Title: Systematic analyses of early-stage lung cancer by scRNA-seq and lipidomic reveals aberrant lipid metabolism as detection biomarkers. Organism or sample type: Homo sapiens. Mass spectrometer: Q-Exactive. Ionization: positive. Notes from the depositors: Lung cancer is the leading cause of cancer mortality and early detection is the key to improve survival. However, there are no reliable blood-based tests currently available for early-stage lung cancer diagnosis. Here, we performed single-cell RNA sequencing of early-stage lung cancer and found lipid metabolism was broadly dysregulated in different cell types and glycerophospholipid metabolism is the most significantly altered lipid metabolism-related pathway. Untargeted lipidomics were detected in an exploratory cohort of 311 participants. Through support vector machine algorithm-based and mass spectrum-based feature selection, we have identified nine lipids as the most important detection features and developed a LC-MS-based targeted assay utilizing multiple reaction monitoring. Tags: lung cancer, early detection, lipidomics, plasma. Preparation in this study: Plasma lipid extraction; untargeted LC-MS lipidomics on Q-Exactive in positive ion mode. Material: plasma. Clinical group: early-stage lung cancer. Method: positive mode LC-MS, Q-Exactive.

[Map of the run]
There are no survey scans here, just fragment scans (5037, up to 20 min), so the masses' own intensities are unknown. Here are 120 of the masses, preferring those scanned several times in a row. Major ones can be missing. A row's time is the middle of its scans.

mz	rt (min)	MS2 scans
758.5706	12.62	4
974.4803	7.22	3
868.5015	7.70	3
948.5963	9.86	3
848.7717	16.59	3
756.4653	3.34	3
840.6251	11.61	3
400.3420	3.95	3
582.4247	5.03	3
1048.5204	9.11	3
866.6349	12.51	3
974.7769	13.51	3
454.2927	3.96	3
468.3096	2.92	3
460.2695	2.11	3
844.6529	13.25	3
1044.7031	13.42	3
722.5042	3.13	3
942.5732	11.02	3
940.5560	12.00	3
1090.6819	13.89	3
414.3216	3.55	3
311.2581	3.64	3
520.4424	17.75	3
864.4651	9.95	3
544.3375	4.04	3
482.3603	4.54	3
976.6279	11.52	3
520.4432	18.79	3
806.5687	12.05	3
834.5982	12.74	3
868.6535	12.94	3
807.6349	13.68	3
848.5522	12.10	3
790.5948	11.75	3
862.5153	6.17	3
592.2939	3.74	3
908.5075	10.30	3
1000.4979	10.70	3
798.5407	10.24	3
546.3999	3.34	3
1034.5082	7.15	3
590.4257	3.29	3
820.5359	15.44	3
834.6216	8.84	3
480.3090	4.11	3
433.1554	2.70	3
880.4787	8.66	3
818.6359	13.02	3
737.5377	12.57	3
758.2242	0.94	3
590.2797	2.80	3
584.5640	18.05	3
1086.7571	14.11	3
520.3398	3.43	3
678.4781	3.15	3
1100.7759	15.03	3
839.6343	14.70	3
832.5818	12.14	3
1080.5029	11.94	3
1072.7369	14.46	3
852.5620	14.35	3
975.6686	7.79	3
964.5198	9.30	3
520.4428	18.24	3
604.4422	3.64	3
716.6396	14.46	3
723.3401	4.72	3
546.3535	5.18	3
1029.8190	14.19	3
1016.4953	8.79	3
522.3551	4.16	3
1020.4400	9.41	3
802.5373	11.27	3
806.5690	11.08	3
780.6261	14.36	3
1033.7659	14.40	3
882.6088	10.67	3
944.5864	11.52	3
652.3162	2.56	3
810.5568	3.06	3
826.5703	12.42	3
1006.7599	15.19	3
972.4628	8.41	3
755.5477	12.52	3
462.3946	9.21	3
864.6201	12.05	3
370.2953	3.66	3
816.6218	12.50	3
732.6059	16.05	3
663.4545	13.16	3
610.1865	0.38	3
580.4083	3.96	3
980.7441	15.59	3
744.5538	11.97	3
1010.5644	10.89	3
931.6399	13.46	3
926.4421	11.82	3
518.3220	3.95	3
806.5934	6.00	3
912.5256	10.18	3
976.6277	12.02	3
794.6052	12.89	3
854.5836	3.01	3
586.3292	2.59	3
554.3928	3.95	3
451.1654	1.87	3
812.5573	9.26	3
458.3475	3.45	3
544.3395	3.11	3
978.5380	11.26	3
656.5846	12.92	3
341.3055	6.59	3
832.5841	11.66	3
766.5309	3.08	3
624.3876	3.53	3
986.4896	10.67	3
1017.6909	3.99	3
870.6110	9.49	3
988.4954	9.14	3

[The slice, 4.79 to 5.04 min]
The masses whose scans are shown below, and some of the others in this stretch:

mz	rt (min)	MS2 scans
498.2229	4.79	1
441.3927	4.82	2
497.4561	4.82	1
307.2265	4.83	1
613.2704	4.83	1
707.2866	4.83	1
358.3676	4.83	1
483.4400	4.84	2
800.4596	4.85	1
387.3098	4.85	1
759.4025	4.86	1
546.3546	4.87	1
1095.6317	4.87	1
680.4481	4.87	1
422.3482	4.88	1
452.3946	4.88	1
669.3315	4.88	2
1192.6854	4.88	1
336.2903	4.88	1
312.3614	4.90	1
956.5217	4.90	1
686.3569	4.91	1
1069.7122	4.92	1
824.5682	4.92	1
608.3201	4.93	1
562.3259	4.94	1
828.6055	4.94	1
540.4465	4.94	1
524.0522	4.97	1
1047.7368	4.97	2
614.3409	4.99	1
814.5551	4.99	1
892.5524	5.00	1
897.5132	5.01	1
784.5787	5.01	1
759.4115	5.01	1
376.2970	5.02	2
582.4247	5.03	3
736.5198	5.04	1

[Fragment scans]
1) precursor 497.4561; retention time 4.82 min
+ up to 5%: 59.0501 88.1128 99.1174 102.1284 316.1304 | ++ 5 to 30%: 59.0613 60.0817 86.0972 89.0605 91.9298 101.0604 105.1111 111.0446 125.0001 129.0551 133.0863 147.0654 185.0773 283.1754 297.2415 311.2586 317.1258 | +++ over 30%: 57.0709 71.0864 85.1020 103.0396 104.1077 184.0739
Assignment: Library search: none. No formula scored well. Low-mass fragments fit 104.1077 C5H14NO+, 103.0396 C4H7O3+, 89.0605 C4H9O2+, 86.0972 C5H12N+, 85.1020 C6H13+, 71.0864 C5H11+, 60.0817 C3H10N+, 59.0613 C2H7N2+, 57.0709 C4H9+.

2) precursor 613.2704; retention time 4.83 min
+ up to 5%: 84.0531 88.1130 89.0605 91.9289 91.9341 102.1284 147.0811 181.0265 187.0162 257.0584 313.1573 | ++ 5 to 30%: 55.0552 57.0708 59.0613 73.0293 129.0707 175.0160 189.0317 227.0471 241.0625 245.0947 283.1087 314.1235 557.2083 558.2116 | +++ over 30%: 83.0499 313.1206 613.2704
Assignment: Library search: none. No formula scored well. Neutral losses: C4H8 to 557.2083. Low-mass fragments fit 129.0707 C10H9+, 73.0293 C3H5O2+, 59.0613 C2H7N2+, 57.0708 C4H9+, 55.0552 C4H7+.

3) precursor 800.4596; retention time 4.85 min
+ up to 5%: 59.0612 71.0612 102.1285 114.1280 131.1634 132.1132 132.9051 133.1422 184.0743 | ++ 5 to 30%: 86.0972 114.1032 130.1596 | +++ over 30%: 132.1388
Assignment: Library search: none. No formula scored well. Low-mass fragments fit 132.1388 C7H18NO+, 130.1596 C8H20N+, 86.0972 C5H12N+.

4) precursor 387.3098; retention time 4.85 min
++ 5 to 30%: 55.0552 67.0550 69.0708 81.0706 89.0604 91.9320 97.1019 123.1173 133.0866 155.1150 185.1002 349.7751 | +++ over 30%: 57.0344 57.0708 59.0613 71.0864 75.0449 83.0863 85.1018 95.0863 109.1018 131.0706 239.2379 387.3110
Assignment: Ion C22H43O5+, likely [M+H]+ of C22H42O5; structure open.
Assigned peaks:
387.3110 C22H43O5+ (precursor)
239.2379 C16H31O+
131.0706 C6H11O3+
123.1173 C9H15+
109.1018 C8H13+
97.1019 C7H13+
95.0863 C7H11+
85.1018 C6H13+
83.0863 C6H11+
81.0706 C6H9+
75.0449 C3H7O2+
71.0864 C5H11+
69.0708 C5H9+
67.0550 C5H7+
57.0708 C4H9+
57.0344 C3H5O+
55.0552 C4H7+

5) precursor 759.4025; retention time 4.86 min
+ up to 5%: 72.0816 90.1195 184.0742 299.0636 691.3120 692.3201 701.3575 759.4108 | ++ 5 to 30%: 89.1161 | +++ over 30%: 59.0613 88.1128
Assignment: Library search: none. No formula scored well. Low-mass fragments fit 88.1128 C5H14N+, 59.0613 C2H7N2+.

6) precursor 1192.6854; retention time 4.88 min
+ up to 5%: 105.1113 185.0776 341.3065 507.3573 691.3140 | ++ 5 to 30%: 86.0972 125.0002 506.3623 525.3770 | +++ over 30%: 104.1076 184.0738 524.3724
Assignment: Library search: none. No formula scored well. Low-mass fragments fit 104.1076 C5H14NO+, 86.0972 C5H12N+.

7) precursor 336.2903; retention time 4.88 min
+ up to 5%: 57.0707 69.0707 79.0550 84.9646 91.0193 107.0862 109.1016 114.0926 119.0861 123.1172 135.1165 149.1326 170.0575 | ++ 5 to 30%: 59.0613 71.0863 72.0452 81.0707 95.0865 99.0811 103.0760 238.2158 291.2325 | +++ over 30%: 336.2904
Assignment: Ion formula probably C21H38NO2+. This spectrum alone may not be enough to confirm it.
Assigned peaks:
336.2904 C21H38NO2+ (precursor)
291.2325 C19H31O2+ (C2H7N lost)
149.1326 C11H17+
135.1165 C10H15+
123.1172 C9H15+
119.0861 C9H11+
114.0926 C6H12NO+
109.1016 C8H13+
107.0862 C8H11+
103.0760 C5H11O2+
99.0811 C6H11O+
95.0865 C7H11+
81.0707 C6H9+
79.0550 C6H7+
72.0452 C3H6NO+
71.0863 C5H11+
69.0707 C5H9+
57.0707 C4H9+
Ranked candidates for C21H38NO2 [M]+:
C[N+](C)(CCCCCCCCCCC(O)CO)Cc1ccccc1 (in silico): 0.13
not listed: 0.87

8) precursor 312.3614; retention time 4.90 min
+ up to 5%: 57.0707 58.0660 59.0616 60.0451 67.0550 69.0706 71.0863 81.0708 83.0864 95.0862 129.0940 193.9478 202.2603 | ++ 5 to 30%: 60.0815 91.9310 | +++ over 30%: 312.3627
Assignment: Tentatively trimethyl(octadecyl)azanium, CCCCCCCCCCCCCCCCCC[N+](C)(C)C or a related isomer (C21H46N, [M]+).

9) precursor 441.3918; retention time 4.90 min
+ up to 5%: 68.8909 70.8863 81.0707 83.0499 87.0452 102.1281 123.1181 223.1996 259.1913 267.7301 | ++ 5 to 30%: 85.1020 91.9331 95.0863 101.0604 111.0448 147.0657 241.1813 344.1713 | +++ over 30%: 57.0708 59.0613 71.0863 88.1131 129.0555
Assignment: Ion C27H53O4+, likely [M+H]+ of C27H52O4; structure open.
Assigned peaks:
259.1913 C14H27O4+
241.1813 C14H25O3+
147.0657 C6H11O4+
129.0555 C6H9O3+
123.1181 C9H15+
111.0448 C6H7O2+
101.0604 C5H9O2+
95.0863 C7H11+
87.0452 C4H7O2+
85.1020 C6H13+
71.0863 C5H11+
57.0708 C4H9+
Ranked candidates for C27H52O4 [M+H]+:
CCCCCCCCCCCCCOC(=O)CCCCC(=O)OCCCCCCCC (in silico): 0.14
not listed: 0.86

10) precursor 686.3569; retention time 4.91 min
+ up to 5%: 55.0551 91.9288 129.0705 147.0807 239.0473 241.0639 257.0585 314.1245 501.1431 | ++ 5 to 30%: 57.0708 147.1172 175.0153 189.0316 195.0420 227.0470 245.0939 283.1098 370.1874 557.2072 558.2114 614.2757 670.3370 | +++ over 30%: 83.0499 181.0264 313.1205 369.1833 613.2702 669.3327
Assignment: Ion C34H58NO9P2+, likely [M+NH4]+ of C34H54O9P2; structure open.
Assigned peaks:
669.3327 C34H55O9P2+ (NH3 lost)
613.2702 C30H47O9P2+ (C4H11N lost)
557.2072 C26H39O9P2+
369.1833 C19H30O5P+
313.1205 C15H22O5P+
283.1098 C14H20O4P+
245.0939 C11H18O4P+
241.0639 C11H14O4P+
227.0470 C10H12O4P+
195.0420 C6H12O5P+
189.0316 C7H10O4P+
181.0264 C5H10O5P+
175.0153 C6H8O4P+
147.1172 C11H15+
83.0499 C5H7O+
57.0708 C4H9+

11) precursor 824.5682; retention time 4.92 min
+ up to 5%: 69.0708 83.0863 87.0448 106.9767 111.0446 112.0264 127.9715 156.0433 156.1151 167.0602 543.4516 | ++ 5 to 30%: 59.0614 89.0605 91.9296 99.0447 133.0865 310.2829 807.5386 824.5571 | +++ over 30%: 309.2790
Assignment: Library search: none. No formula scored well. Low-mass fragments fit 89.0605 C4H9O2+, 59.0614 C2H7N2+.

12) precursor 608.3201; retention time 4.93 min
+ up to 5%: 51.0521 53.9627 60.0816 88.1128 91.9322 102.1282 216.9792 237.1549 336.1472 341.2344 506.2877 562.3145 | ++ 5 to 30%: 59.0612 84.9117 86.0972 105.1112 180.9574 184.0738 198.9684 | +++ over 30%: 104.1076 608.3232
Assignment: Ion formula probably C28H51NO11P+.
Assigned peaks:
608.3232 C28H51NO11P+ (precursor)
104.1076 C5H14NO+
86.0972 C5H12N+
60.0816 C3H10N+
Ranked candidates for C28H50NO11P [M+H]+:
2-(prostaglandin G2)-glycero-3-phosphocholine, CCCCCC(C=CC1C2CC(OO2)C1CC=CCCCC(=O)OC(CO)COP(=O)([O-])OCC[N+](C)(C)C)OO: 0.27
not listed: 0.73

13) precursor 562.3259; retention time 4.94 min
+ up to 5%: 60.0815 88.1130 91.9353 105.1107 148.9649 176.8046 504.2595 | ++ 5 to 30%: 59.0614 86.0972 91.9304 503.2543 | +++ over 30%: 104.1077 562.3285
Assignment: A weak lead: LPC 18:0, C26H54NO7P, [M+K]+.
Assigned peaks:
562.3285 C26H54KNO7P+ (precursor)
503.2543 C23H45KO7P+ (C3H9N lost)
104.1077 C5H14NO+
86.0972 C5H12N+

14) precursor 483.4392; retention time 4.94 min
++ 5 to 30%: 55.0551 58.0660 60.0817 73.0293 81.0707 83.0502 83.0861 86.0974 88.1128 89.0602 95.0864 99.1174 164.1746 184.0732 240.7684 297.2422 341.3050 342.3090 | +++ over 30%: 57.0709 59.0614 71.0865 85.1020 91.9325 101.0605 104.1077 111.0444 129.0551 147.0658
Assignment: Ion formula probably C30H59O4+. Likely class: Fatty Acyls. A better scan would help confirm this.
Assigned peaks:
341.3050 C21H41O3+
297.2422 C18H33O3+
147.0658 C6H11O4+
129.0551 C6H9O3+
111.0444 C6H7O2+
101.0605 C5H9O2+
99.1174 C7H15+
95.0864 C7H11+
85.1020 C6H13+
83.0861 C6H11+
83.0502 C5H7O+
81.0707 C6H9+
73.0293 C3H5O2+
71.0865 C5H11+
57.0709 C4H9+
55.0551 C4H7+

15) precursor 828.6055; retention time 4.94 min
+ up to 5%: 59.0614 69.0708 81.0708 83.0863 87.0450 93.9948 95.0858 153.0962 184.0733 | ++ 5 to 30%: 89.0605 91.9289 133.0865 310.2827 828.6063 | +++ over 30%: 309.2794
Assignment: Tentatively CCCCCCCCC=CCCCCCCCC(=O)OCCOCCOCCOCCOCCOCCOCCOCCOCCOCCOCCOCCO or a related isomer (C42H82O14, [M+NH4]+).
Assigned peaks:
828.6063 C42H86NO14+ (precursor)
309.2794 C20H37O2+
133.0865 C6H13O3+
89.0605 C4H9O2+

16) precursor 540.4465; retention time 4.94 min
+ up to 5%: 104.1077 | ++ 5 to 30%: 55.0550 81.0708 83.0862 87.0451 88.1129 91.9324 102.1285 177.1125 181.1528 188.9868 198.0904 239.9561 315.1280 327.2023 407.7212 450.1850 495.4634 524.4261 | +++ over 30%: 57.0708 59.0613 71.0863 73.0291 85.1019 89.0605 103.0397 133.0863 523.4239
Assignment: Tentatively CCCCCCCCCCCCCCOCCOCCOCCOCCOCCOCCOCCO or a related isomer (C28H58O8, [M+NH4]+). Likely class: Organooxygen compounds.
Assigned peaks:
523.4239 C28H59O8+ (NH3 lost)
327.2023 C14H31O8+
198.0904 C10H14O4+•
103.0397 C4H7O3+
87.0451 C4H7O2+
85.1019 C6H13+
83.0862 C6H11+
81.0708 C6H9+
73.0291 C3H5O2+
71.0863 C5H11+
57.0708 C4H9+
55.0550 C4H7+

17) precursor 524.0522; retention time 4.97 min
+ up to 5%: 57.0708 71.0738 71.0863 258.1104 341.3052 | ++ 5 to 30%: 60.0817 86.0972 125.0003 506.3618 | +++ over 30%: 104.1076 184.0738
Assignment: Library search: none. Ranked ion formulas (unconfirmed): C20H24BrNNaO9+, score 0.13. Low-mass fragments fit 104.1076 C5H14NO+, 86.0972 C5H12N+, 60.0817 C3H10N+.

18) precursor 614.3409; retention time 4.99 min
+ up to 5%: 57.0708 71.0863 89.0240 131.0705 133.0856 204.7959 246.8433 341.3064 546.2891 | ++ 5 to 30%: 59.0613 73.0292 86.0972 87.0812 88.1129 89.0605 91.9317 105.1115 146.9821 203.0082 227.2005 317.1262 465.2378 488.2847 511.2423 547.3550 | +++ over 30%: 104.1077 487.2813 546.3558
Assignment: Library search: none. No formula scored well. Low-mass fragments fit 104.1077 C5H14NO+, 89.0605 C4H9O2+, 88.1129 C5H14N+, 86.0972 C5H12N+, 73.0292 C3H5O2+, 59.0613 C2H7N2+.

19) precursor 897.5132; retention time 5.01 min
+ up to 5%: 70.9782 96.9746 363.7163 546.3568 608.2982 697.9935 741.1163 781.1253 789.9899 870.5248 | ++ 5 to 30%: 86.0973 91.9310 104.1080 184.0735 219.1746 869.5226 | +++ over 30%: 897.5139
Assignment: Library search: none. No formula scored well. Neutral losses: CO to 869.5226. Low-mass fragments fit 104.1080 C5H14NO+, 86.0973 C5H12N+.

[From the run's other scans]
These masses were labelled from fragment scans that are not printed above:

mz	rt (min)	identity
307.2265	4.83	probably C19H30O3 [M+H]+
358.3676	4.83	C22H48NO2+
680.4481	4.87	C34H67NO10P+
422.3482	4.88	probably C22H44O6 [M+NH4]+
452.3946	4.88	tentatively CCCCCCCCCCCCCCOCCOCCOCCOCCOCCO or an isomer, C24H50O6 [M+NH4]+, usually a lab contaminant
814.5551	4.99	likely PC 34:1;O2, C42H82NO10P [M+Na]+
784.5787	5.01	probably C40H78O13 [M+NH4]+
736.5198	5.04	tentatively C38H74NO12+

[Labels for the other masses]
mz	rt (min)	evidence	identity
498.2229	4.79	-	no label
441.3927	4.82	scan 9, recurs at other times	probably C27H52O4 [M+H]+ (perhaps background, or a peak's tail)
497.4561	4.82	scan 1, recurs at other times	no label (perhaps background, or a peak's tail)
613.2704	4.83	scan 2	no label
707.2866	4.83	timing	probably [M+K]+ of the molecule that gives 686.3569 (C34H54O9P2)
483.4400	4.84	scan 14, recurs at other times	tentatively C30H59O4+ (perhaps background, or a peak's tail)
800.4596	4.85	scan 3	no label
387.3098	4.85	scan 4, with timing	probably [M+H-H2O]+ of the molecule that gives 422.3482 (C22H44O6)
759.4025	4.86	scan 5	no label
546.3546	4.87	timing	probably [M+Na]+ of the molecule that gives 562.3259 (tentatively LPC 18:0)
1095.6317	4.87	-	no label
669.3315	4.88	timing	probably [M+H]+ of the molecule that gives 686.3569 (C34H54O9P2)
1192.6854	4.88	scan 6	no label
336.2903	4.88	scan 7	tentatively C21H38NO2+
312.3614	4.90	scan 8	tentatively trimethyl(octadecyl)azanium or an isomer, C21H46N [M]+, usually a lab contaminant
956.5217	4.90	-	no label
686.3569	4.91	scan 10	probably C34H54O9P2 [M+NH4]+
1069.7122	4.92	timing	probably [2M+Na]+ of the molecule that gives 562.3259 (tentatively LPC 18:0)
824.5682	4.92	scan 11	no label
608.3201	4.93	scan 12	tentatively C28H51NO11P+
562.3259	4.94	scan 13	tentatively LPC 18:0, C26H54NO7P [M+K]+
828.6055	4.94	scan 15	tentatively CCCCCCCCC=CCCCCCCCC(=O)OCCOCCOCCOCCOCCOCCOCCOCCOCCOCCOCCOCCO or an isomer, C42H82O14 [M+NH4]+, usually a lab contaminant
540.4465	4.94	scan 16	tentatively CCCCCCCCCCCCCCOCCOCCOCCOCCOCCOCCOCCO or an isomer, C28H58O8 [M+NH4]+, usually a lab contaminant
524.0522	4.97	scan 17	no label
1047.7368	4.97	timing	probably [2M+H]+ of the molecule that gives 562.3259 (tentatively LPC 18:0)
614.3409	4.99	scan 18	no label
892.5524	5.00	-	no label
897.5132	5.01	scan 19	no label
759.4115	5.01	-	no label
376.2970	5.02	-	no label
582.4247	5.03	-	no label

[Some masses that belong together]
- At 4.88 min, 2 masses probably come from one molecule, C22H44O6: 422.3482 [M+NH4]+ and 387.3098 [M+H-H2O]+.
- At 4.91 min, 3 masses probably come from one molecule, C34H54O9P2: 686.3569 [M+NH4]+, 669.3315 [M+H]+ and 707.2866 [M+K]+.
- At 4.94 min, 4 masses probably come from one molecule, tentatively LPC 18:0 (C26H54NO7P): 562.3259 [M+K]+, 546.3546 [M+Na]+, 1047.7368 [2M+H]+ and 1069.7122 [2M+Na]+.